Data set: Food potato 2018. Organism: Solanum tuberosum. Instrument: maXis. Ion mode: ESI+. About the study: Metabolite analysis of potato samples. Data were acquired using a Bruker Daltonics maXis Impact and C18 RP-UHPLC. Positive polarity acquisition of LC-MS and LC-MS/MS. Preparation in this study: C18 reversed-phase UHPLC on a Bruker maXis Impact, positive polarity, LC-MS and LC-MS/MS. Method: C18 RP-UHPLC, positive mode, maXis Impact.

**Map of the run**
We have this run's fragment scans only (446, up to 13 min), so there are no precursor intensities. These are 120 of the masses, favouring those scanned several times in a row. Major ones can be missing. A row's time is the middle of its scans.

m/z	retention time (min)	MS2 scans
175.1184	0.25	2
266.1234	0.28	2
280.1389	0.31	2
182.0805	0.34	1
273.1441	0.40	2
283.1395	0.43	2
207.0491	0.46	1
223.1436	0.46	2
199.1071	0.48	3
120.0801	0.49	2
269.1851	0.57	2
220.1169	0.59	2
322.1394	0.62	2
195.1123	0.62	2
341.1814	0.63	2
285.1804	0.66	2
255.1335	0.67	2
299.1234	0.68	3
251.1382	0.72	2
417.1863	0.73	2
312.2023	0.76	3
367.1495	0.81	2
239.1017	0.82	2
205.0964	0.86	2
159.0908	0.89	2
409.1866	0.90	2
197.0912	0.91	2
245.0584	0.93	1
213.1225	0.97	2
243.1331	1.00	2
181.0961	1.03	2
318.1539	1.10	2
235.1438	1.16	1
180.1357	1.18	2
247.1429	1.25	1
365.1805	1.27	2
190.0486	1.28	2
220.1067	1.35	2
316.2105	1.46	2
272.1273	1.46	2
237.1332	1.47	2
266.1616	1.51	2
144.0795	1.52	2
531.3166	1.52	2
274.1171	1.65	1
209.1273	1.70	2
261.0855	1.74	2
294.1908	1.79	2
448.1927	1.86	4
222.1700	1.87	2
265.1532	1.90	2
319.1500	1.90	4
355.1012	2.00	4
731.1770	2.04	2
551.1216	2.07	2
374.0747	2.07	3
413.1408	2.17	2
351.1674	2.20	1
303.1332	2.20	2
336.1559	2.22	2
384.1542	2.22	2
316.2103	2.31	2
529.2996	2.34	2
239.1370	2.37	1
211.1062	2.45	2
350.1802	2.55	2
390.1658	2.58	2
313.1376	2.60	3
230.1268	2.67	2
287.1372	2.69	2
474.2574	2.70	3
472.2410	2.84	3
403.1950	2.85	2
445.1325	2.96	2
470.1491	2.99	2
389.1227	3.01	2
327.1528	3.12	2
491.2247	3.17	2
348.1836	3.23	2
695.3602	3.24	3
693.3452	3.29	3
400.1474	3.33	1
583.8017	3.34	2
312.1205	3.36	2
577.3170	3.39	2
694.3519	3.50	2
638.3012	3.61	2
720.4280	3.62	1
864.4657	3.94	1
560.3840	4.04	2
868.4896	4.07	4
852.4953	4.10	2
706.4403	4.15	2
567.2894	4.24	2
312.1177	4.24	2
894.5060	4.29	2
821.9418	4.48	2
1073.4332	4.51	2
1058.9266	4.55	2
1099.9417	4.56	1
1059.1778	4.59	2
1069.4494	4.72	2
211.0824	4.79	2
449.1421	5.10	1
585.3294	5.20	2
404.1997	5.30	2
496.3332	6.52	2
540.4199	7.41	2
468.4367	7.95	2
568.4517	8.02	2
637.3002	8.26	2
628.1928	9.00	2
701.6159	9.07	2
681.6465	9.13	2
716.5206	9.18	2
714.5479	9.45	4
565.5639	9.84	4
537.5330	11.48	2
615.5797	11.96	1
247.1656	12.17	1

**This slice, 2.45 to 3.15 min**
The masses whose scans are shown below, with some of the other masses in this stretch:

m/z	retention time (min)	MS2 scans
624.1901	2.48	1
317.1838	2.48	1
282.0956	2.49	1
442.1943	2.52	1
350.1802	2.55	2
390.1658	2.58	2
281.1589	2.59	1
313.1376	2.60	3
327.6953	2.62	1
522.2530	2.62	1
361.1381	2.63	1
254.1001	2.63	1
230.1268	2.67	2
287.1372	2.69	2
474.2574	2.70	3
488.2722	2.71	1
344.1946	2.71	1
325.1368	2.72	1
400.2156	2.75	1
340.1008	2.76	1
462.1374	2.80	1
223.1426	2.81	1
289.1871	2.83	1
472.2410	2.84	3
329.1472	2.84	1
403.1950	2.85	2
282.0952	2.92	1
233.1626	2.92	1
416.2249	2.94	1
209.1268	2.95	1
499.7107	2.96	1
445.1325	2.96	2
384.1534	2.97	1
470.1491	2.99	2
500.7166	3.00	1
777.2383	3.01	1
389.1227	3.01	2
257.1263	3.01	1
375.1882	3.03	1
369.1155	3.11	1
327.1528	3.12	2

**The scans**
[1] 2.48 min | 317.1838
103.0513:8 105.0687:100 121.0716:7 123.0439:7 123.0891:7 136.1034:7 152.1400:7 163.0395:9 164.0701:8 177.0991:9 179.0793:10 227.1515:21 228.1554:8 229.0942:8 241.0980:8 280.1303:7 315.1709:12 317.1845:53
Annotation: Formula candidates: C18H25N2O3+ 0.43. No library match.

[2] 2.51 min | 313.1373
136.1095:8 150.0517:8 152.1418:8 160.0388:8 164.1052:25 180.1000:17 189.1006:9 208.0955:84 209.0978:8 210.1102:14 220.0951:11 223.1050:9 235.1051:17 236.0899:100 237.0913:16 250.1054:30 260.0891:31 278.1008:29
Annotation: Likely formula C14H20N2O6 ([M+H]+, ion C14H21N2O6+). Estimated probability 0.75.
Fragment ions:
m/z 278.1008 C14H16NO5+ loss of H2O + NH3
m/z 260.0891 C14H14NO4+ loss of 2 H2O + NH3
m/z 250.1054 C13H16NO4+ loss of CH5NO2
m/z 236.0899 C12H14NO4+ loss of C2H7NO2
m/z 235.1051 C12H15N2O3+ loss of C2H6O3
m/z 223.1050 C11H15N2O3+ loss of C3H6O3
m/z 220.0951 C12H14NO3+ loss of C2H7NO3
m/z 210.1102 C11H16NO3+
m/z 208.0955 C11H14NO3+
m/z 189.1006 C11H13N2O+
m/z 180.1000 C10H14NO2+
m/z 164.1052 C10H14NO+
m/z 160.0388 C9H6NO2+
m/z 152.1418 C10H18N+

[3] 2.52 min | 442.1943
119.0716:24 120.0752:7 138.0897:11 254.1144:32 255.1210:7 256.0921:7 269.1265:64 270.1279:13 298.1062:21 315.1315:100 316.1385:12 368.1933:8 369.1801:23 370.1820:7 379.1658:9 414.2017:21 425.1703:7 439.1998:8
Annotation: Likely formula C23H27N3O6 ([M+H]+, ion C23H28N3O6+). Estimated probability 0.94. Class: Carboxylic acids and derivatives.
Fragment ions:
m/z 425.1703 C23H25N2O6+ loss of NH3
m/z 414.2017 C22H28N3O5+ loss of CO
m/z 379.1658 C22H23N2O4+ loss of CH5NO2
m/z 369.1801 C21H25N2O4+ loss of C2H3NO2
m/z 368.1933 C21H26N3O3+ loss of C2H2O3
m/z 315.1315 C17H19N2O4+
m/z 298.1062 C17H16NO4+
m/z 269.1265 C16H17N2O2+
m/z 256.0921 C10H14N3O5+
m/z 255.1210 C13H19O5+
m/z 254.1144 C16H16NO2+
m/z 138.0897 C8H12NO+
Structure candidates for C23H27N3O6 [M+H]+, most likely first:
17% CC(C)C1NC(=O)C(N)Cc2ccc(O)c(c2)Oc2ccc(cc2)CC(C(=O)O)NC1=O (in silico)
83% something else

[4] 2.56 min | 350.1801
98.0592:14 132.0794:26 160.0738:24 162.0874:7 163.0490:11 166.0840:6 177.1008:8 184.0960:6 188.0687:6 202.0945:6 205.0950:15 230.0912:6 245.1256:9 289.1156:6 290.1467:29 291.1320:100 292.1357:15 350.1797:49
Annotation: Likely formula C16H23N5O4 ([M+H]+, ion C16H24N5O4+). Estimated probability 0.80.
Fragment ions:
m/z 350.1797 precursor
m/z 291.1320 C15H19N2O4+ loss of CH5N3
m/z 290.1467 C15H20N3O3+ loss of CH4N2O
m/z 289.1156 C15H17N2O4+ loss of CH7N3
m/z 245.1256 C14H17N2O2+
m/z 230.0912 C12H12N3O2+
m/z 205.0950 C11H13N2O2+
m/z 202.0945 C11H12N3O+
m/z 188.0687 C11H10NO2+
m/z 184.0960 C9H14NO3+
m/z 177.1008 C10H13N2O+
m/z 166.0840 C9H12NO2+
m/z 163.0490 C8H7N2O2+
m/z 160.0738 C10H10NO+
m/z 132.0794 C9H10N+
m/z 98.0592 C5H8NO+

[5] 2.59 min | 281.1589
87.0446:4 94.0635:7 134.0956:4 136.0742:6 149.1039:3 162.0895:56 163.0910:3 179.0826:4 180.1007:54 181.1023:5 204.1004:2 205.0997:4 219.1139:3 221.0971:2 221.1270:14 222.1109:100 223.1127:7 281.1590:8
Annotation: Formula candidates: C13H21N4O3+ 0.71. The first would be C13H20N4O3 as [M+H]+. Under C13H21N4O3+: fragments: 222.1109 C12H16NO3+, 221.1270 C12H17N2O2+, 180.1007 C10H14NO2+, 162.0895 C10H12NO+, 136.0742 C8H10NO+, 94.0635 C6H8N+. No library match.

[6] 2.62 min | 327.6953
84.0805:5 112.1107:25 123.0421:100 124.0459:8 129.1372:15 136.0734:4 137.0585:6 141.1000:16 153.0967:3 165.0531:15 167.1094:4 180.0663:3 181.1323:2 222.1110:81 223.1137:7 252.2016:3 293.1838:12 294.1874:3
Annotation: By mass alone: 112.1107 C7H14N+. No formula scored well. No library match.

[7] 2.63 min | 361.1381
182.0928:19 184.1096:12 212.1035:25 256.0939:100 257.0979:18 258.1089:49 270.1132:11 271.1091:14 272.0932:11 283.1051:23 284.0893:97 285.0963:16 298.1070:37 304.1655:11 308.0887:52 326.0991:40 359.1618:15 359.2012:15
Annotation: Likely formula C18H20N2O6 ([M+H]+, ion C18H21N2O6+). Estimated probability 0.84.
Fragment ions:
m/z 326.0991 C18H16NO5+ loss of H2O + NH3
m/z 308.0887 C18H14NO4+ loss of 2 H2O + NH3
m/z 298.1070 C17H16NO4+ loss of CH5NO2
m/z 284.0893 C16H14NO4+ loss of C2H7NO2
m/z 283.1051 C16H15N2O3+ loss of C2H6O3
m/z 270.1132 C16H16NO3+ loss of C2H5NO3
m/z 258.1089 C15H16NO3+
m/z 256.0939 C15H14NO3+
m/z 184.1096 C13H14N+

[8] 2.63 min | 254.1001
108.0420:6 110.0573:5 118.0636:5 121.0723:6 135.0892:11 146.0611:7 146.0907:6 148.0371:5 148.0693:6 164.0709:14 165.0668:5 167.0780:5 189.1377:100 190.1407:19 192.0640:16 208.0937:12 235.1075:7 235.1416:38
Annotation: Best ion formula, uncertain: C12H16NO5+. Some main peaks are unassigned, so the spectrum may be mixed.

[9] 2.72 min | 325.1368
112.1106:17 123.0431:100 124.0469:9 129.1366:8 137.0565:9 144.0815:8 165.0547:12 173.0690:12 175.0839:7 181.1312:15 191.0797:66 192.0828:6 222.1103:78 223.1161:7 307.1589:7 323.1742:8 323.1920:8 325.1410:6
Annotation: Best ion formula, uncertain: C15H21N2O6+. Estimated probability 0.70.
Fragment ions:
m/z 325.1410 precursor
m/z 222.1103 C12H16NO3+
m/z 191.0797 C10H11N2O2+
m/z 181.1312 C10H17N2O+
m/z 175.0839 C10H11N2O+
m/z 173.0690 C10H9N2O+
m/z 165.0547 C9H9O3+
m/z 129.1366 C7H17N2+
m/z 123.0431 C7H7O2+
m/z 112.1106 C7H14N+
Structure candidates for C15H20N2O6 [M+H]+, most likely first:
11% Quinoxalinedione + 2Methyl +, Cc1cc2[nH]c(=O)c(=O)n(CC(O)C(O)C(O)CO)c2cc1C
89% something else

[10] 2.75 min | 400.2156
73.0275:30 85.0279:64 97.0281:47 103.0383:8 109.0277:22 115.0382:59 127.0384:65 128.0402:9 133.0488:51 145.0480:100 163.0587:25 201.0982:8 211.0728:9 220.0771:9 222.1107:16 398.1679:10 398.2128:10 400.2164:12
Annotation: Likely formula C16H30O10 ([M+NH4]+, ion C16H34NO10+). Estimated probability 0.94. Class: Fatty Acyls.
Fragment ions:
m/z 400.2164 precursor
m/z 211.0728 C14H11O2+
m/z 163.0587 C6H11O5+
m/z 145.0480 C6H9O4+
m/z 133.0488 C5H9O4+
m/z 127.0384 C6H7O3+
m/z 115.0382 C5H7O3+
m/z 109.0277 C6H5O2+
m/z 103.0383 C4H7O3+
m/z 97.0281 C5H5O2+
m/z 85.0279 C4H5O2+
m/z 73.0275 C3H5O2+
Structure candidates for C16H30O10 [M+NH4]+, most likely first:
13% CC(C)CCOC1OC(COC2OCC(O)C(O)C2O)C(O)C(O)C1O
7% CCCCCOC1OC(COC2OCC(O)C(O)C2O)C(O)C(O)C1O (in silico)
80% something else

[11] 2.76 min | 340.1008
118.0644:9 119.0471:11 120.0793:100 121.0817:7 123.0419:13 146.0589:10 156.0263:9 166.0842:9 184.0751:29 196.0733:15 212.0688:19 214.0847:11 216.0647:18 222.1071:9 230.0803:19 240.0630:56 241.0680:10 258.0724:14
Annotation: Tentatively O=C(O)CC(O)(CC(=O)O)C(=O)NC(Cc1ccccc1)C(=O)O or a related isomer (C15H17NO8, [M+H]+). Estimated probability 0.51. Class: Carboxylic acids and derivatives.
Fragment ions:
m/z 258.0724 C14H12NO4+
m/z 240.0630 C14H10NO3+
m/z 230.0803 C13H12NO3+
m/z 216.0647 C12H10NO3+
m/z 214.0847 C13H12NO2+
m/z 212.0688 C13H10NO2+
m/z 196.0733 C13H10NO+
m/z 184.0751 C12H10NO+
m/z 166.0842 C9H12NO2+
m/z 146.0589 C9H8NO+
m/z 123.0419 C7H7O2+
m/z 120.0793 C8H10N+
m/z 119.0471 C8H7O+
m/z 118.0644 C8H8N+
Structure candidates for C15H17NO8 [M+H]+, most likely first:
36% O=C(O)CC(O)(CC(=O)O)C(=O)NC(Cc1ccccc1)C(=O)O
22% O=C(O)CC(O)(CC(=O)NC(Cc1ccccc1)C(=O)O)C(=O)O
42% something else

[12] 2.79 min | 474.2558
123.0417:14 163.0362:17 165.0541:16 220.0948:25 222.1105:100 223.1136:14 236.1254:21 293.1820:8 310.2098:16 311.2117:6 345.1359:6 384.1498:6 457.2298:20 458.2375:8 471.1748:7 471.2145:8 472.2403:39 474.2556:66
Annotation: Tentatively Di-dihydrocaffeoyl spermidine, O=C(CCc1ccc(O)c(O)c1)NCCCCNCCCNC(=O)CCc1ccc(O)c(O)c1 (C25H35N3O6, [M+H]+). Estimated probability 0.62.
Fragment ions:
m/z 474.2556 precursor
m/z 457.2298 C25H33N2O6+ loss of NH3
m/z 310.2098 C16H28N3O3+
m/z 293.1820 C16H25N2O3+
m/z 236.1254 C13H18NO3+
m/z 222.1105 C12H16NO3+
m/z 220.0948 C12H14NO3+
m/z 165.0541 C9H9O3+
Structure candidates for C25H35N3O6 [M+H]+, most likely first:
62% Di-dihydrocaffeoyl spermidine, O=C(CCc1ccc(O)c(O)c1)NCCCCNCCCNC(=O)CCc1ccc(O)c(O)c1
17% NCCCCN(CCCNC(=O)CCc1ccc(O)c(O)c1)C(=O)CCc1ccc(O)c(O)c1
10% NCCCN(CCCCNC(=O)CCc1ccc(O)c(O)c1)C(=O)CCc1ccc(O)c(O)c1
7% NCCCNCCCCN(C(=O)CCc1ccc(O)c(O)c1)C(=O)CCc1ccc(O)c(O)c1
4% something else

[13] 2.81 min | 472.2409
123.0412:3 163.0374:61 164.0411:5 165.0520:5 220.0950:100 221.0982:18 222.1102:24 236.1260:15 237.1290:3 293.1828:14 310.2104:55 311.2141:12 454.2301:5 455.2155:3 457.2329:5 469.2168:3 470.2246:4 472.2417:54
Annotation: Tentatively O=C(C=Cc1ccc(O)c(O)c1)NCCCNCCCCNC(=O)CCc1ccc(O)c(O)c1 (C25H33N3O6, [M+H]+). Estimated probability 0.63. Class: Phenols.
Fragment ions:
m/z 472.2417 precursor
m/z 454.2301 C25H32N3O5+ loss of H2O
m/z 310.2104 C16H28N3O3+
m/z 293.1828 C16H25N2O3+
m/z 236.1260 C13H18NO3+
m/z 222.1102 C12H16NO3+
m/z 220.0950 C12H14NO3+
m/z 163.0374 C9H7O3+
Structure candidates for C25H33N3O6 [M+H]+, most likely first:
63% O=C(C=Cc1ccc(O)c(O)c1)NCCCNCCCCNC(=O)CCc1ccc(O)c(O)c1
37% something else

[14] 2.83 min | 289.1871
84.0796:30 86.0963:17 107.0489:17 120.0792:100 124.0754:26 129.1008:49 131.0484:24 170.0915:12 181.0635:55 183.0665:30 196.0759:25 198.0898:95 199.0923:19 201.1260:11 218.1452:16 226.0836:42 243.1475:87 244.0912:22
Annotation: By mass alone: 86.0963 C5H12N+, 84.0796 C5H10N+. No formula scored well. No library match.

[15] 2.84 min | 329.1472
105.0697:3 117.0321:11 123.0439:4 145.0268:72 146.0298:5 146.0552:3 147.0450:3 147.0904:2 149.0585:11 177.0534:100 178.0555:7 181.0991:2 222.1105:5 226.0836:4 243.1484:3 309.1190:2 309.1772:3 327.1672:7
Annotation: Likely formula C18H20N2O4 ([M+H]+, ion C18H21N2O4+). Estimated probability 0.75.
Fragment ions:
m/z 226.0836 C14H12NO2+
m/z 222.1105 C12H16NO3+
m/z 177.0534 C10H9O3+
m/z 149.0585 C9H9O2+
m/z 145.0268 C9H5O2+
m/z 123.0439 C7H7O2+
m/z 117.0321 C8H5O+
Structure candidates for C18H20N2O4 [M+H]+, most likely first:
15% COc1cc(C=CC(=O)OCc2nc(C)c(C)nc2C)ccc1O
85% something else

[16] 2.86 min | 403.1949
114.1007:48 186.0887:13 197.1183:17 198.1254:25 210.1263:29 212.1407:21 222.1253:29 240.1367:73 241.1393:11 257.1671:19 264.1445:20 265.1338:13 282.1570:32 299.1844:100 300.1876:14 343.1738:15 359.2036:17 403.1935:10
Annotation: Neutral losses: CO2 to 359.2036, C2H4O2 to 343.1738. By mass alone: 114.1007 C5H12N3+. Formula candidates: C20H27N4O5+ 0.17. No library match.

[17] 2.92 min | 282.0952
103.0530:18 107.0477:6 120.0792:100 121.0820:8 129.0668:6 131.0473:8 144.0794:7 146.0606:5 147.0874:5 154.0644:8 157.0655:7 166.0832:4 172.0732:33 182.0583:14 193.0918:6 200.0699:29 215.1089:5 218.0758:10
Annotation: Likely formula C13H15NO6 ([M+H]+, ion C13H16NO6+). Estimated probability 0.97. Class: Carboxylic acids and derivatives.
Fragment ions:
m/z 200.0699 C12H10NO2+
m/z 182.0583 C12H8NO+
m/z 172.0732 C11H10NO+
m/z 154.0644 C11H8N+
m/z 146.0606 C9H8NO+
m/z 144.0794 C10H10N+
m/z 131.0473 C9H7O+
m/z 120.0792 C8H10N+
m/z 107.0477 C7H7O+
m/z 103.0530 C8H7+
Structure candidates for C13H15NO6 [M+H]+, most likely first:
13% O=C(O)CC(O)C(=O)NC(Cc1ccccc1)C(=O)O (in silico)
7% O=C(CC(O)C(=O)O)NC(Cc1ccccc1)C(=O)O (in silico)
80% something else

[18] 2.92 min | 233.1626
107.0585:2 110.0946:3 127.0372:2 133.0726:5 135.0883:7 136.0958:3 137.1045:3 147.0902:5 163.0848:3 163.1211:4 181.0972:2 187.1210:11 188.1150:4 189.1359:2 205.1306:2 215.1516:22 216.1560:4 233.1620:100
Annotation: Likely formula C14H20N2O ([M+H]+, ion C14H21N2O+). Estimated probability 0.82.
Fragment ions:
m/z 233.1620 precursor
m/z 215.1516 C14H19N2+ loss of H2O
m/z 205.1306 C12H17N2O+ loss of C2H4
m/z 189.1359 C12H17N2+ loss of C2H4O
m/z 187.1210 C12H15N2+ loss of C2H6O
m/z 163.1211 C10H15N2+ loss of C4H6O
m/z 163.0848 C9H11N2O+ loss of C5H10
m/z 147.0902 C9H11N2+ loss of C5H10O
m/z 110.0946 C7H12N+
m/z 107.0585 C6H7N2+

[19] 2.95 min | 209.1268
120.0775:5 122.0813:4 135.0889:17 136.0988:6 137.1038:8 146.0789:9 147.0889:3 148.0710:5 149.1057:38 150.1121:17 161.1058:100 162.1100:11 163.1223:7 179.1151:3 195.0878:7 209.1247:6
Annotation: Neutral losses: C2H4O2 to 149.1057. Formula candidates: C11H17N2O2+ 0.42. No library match.

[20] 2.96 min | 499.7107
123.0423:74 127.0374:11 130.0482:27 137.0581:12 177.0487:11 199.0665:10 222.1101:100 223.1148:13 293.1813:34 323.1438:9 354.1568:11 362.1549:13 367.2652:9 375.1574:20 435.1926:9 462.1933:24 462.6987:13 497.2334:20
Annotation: No formula scored well. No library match.

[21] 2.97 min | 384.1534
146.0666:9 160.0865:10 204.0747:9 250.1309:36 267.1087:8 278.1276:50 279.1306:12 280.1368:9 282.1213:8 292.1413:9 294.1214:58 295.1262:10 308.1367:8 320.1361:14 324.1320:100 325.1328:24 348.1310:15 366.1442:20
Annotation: Best ion formula, uncertain: C20H22N3O5+. Estimated probability 0.59.
Fragment ions:
m/z 366.1442 C20H20N3O4+ loss of H2O
m/z 348.1310 C20H18N3O3+ loss of 2 H2O
m/z 324.1320 C18H18N3O3+ loss of C2H4O2
m/z 320.1361 C19H18N3O2+ loss of CH2O2 + H2O
m/z 308.1367 C18H18N3O2+ loss of C2H4O3
m/z 294.1214 C17H16N3O2+ loss of C3H6O3
m/z 292.1413 C18H18N3O+ loss of C2H4O4
m/z 282.1213 C16H16N3O2+
m/z 278.1276 C17H16N3O+
m/z 250.1309 C16H16N3+
m/z 204.0747 C10H10N3O2+
m/z 160.0865 C9H10N3+

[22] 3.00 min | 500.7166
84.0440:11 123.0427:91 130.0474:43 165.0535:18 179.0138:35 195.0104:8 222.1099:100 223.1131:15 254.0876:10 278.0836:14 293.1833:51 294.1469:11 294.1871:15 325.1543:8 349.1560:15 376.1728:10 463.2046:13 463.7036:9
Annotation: By mass alone: 84.0440 C4H6NO+. No formula scored well. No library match.

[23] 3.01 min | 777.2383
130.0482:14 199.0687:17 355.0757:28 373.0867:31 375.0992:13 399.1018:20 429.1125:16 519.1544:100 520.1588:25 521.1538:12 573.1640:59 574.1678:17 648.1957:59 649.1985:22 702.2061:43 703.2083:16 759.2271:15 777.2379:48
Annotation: Neutral losses: H2O to 759.2271, C2H5NO2 to 702.2061, C5H7NO3 to 648.1957. No formula scored well. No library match.

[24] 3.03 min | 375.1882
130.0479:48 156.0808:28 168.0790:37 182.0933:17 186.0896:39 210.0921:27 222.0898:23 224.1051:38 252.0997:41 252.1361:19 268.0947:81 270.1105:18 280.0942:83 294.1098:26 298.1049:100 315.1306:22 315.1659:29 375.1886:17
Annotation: Likely formula C20H26N2O5 ([M+H]+, ion C20H27N2O5+). Estimated probability 0.80.
Fragment ions:
m/z 375.1886 precursor
m/z 315.1659 C18H23N2O3+ loss of C2H4O2
m/z 315.1306 C17H19N2O4+ loss of C3H8O
m/z 298.1049 C17H16NO4+
m/z 294.1098 C18H16NO3+
m/z 280.0942 C17H14NO3+
m/z 270.1105 C16H16NO3+
m/z 252.1361 C17H18NO+
m/z 224.1051 C15H14NO+
m/z 186.0896 C12H12NO+
m/z 168.0790 C12H10N+
m/z 156.0808 C11H10N+
m/z 130.0479 C5H8NO3+

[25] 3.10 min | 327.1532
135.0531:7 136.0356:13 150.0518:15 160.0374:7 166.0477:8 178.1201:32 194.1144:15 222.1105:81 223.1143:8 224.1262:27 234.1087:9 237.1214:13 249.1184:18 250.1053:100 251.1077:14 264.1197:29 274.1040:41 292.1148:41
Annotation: Best ion formula, uncertain: C15H23N2O6+. Estimated probability 0.52.
Fragment ions:
m/z 292.1148 C15H18NO5+ loss of H2O + NH3
m/z 274.1040 C15H16NO4+ loss of 2 H2O + NH3
m/z 264.1197 C14H18NO4+ loss of CH5NO2
m/z 250.1053 C13H16NO4+ loss of C2H7NO2
m/z 237.1214 C12H17N2O3+ loss of C3H6O3
m/z 224.1262 C12H18NO3+
m/z 222.1105 C12H16NO3+
m/z 178.1201 C11H16NO+
m/z 166.0477 C8H8NO3+
m/z 160.0374 C9H6NO2+
m/z 135.0531 C7H7N2O+

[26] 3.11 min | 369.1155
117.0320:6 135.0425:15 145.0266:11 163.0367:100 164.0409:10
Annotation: Likely formula C17H20O9 ([M+H]+, ion C17H21O9+). Estimated probability 0.99.
Fragment ions:
m/z 163.0367 C9H7O3+
m/z 145.0266 C9H5O2+
m/z 135.0425 C8H7O2+
m/z 117.0320 C8H5O+

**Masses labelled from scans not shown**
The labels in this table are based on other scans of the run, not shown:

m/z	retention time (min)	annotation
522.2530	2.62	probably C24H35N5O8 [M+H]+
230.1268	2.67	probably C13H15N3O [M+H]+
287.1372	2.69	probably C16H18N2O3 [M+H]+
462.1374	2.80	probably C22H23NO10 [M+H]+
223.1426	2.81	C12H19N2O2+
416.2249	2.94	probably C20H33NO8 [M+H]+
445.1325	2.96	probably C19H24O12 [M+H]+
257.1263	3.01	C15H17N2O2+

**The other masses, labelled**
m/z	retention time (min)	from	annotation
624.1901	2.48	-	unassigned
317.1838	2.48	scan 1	unassigned
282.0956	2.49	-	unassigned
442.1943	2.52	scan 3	probably C23H27N3O6 [M+H]+
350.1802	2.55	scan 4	probably C16H23N5O4 [M+H]+
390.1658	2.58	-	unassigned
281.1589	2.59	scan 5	unassigned
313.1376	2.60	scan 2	probably C14H20N2O6 [M+H]+
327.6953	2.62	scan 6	unassigned
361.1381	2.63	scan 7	probably C18H20N2O6 [M+H]+
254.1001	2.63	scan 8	tentatively C12H16NO5+ (the spectrum may be mixed)
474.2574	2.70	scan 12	tentatively Di-dihydrocaffeoyl spermidine, C25H35N3O6 [M+H]+
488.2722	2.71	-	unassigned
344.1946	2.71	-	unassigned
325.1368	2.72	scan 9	tentatively C15H21N2O6+
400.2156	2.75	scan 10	probably C16H30O10 [M+NH4]+
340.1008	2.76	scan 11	tentatively O=C(O)CC(O)(CC(=O)O)C(=O)NC(Cc1ccccc1)C(=O)O or an isomer, C15H17NO8 [M+H]+
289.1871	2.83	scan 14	unassigned
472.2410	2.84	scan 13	tentatively O=C(C=Cc1ccc(O)c(O)c1)NCCCNCCCCNC(=O)CCc1ccc(O)c(O)c1, C25H33N3O6 [M+H]+
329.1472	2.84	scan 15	probably C18H20N2O4 [M+H]+
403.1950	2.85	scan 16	unassigned
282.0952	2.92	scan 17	probably C13H15NO6 [M+H]+
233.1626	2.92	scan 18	probably C14H20N2O [M+H]+
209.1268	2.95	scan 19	unassigned
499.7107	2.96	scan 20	unassigned
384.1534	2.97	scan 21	tentatively C20H22N3O5+
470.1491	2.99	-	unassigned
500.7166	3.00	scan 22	unassigned
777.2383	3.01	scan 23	unassigned
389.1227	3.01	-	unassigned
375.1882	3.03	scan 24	probably C20H26N2O5 [M+H]+
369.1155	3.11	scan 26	probably C17H20O9 [M+H]+
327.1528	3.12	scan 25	tentatively C15H23N2O6+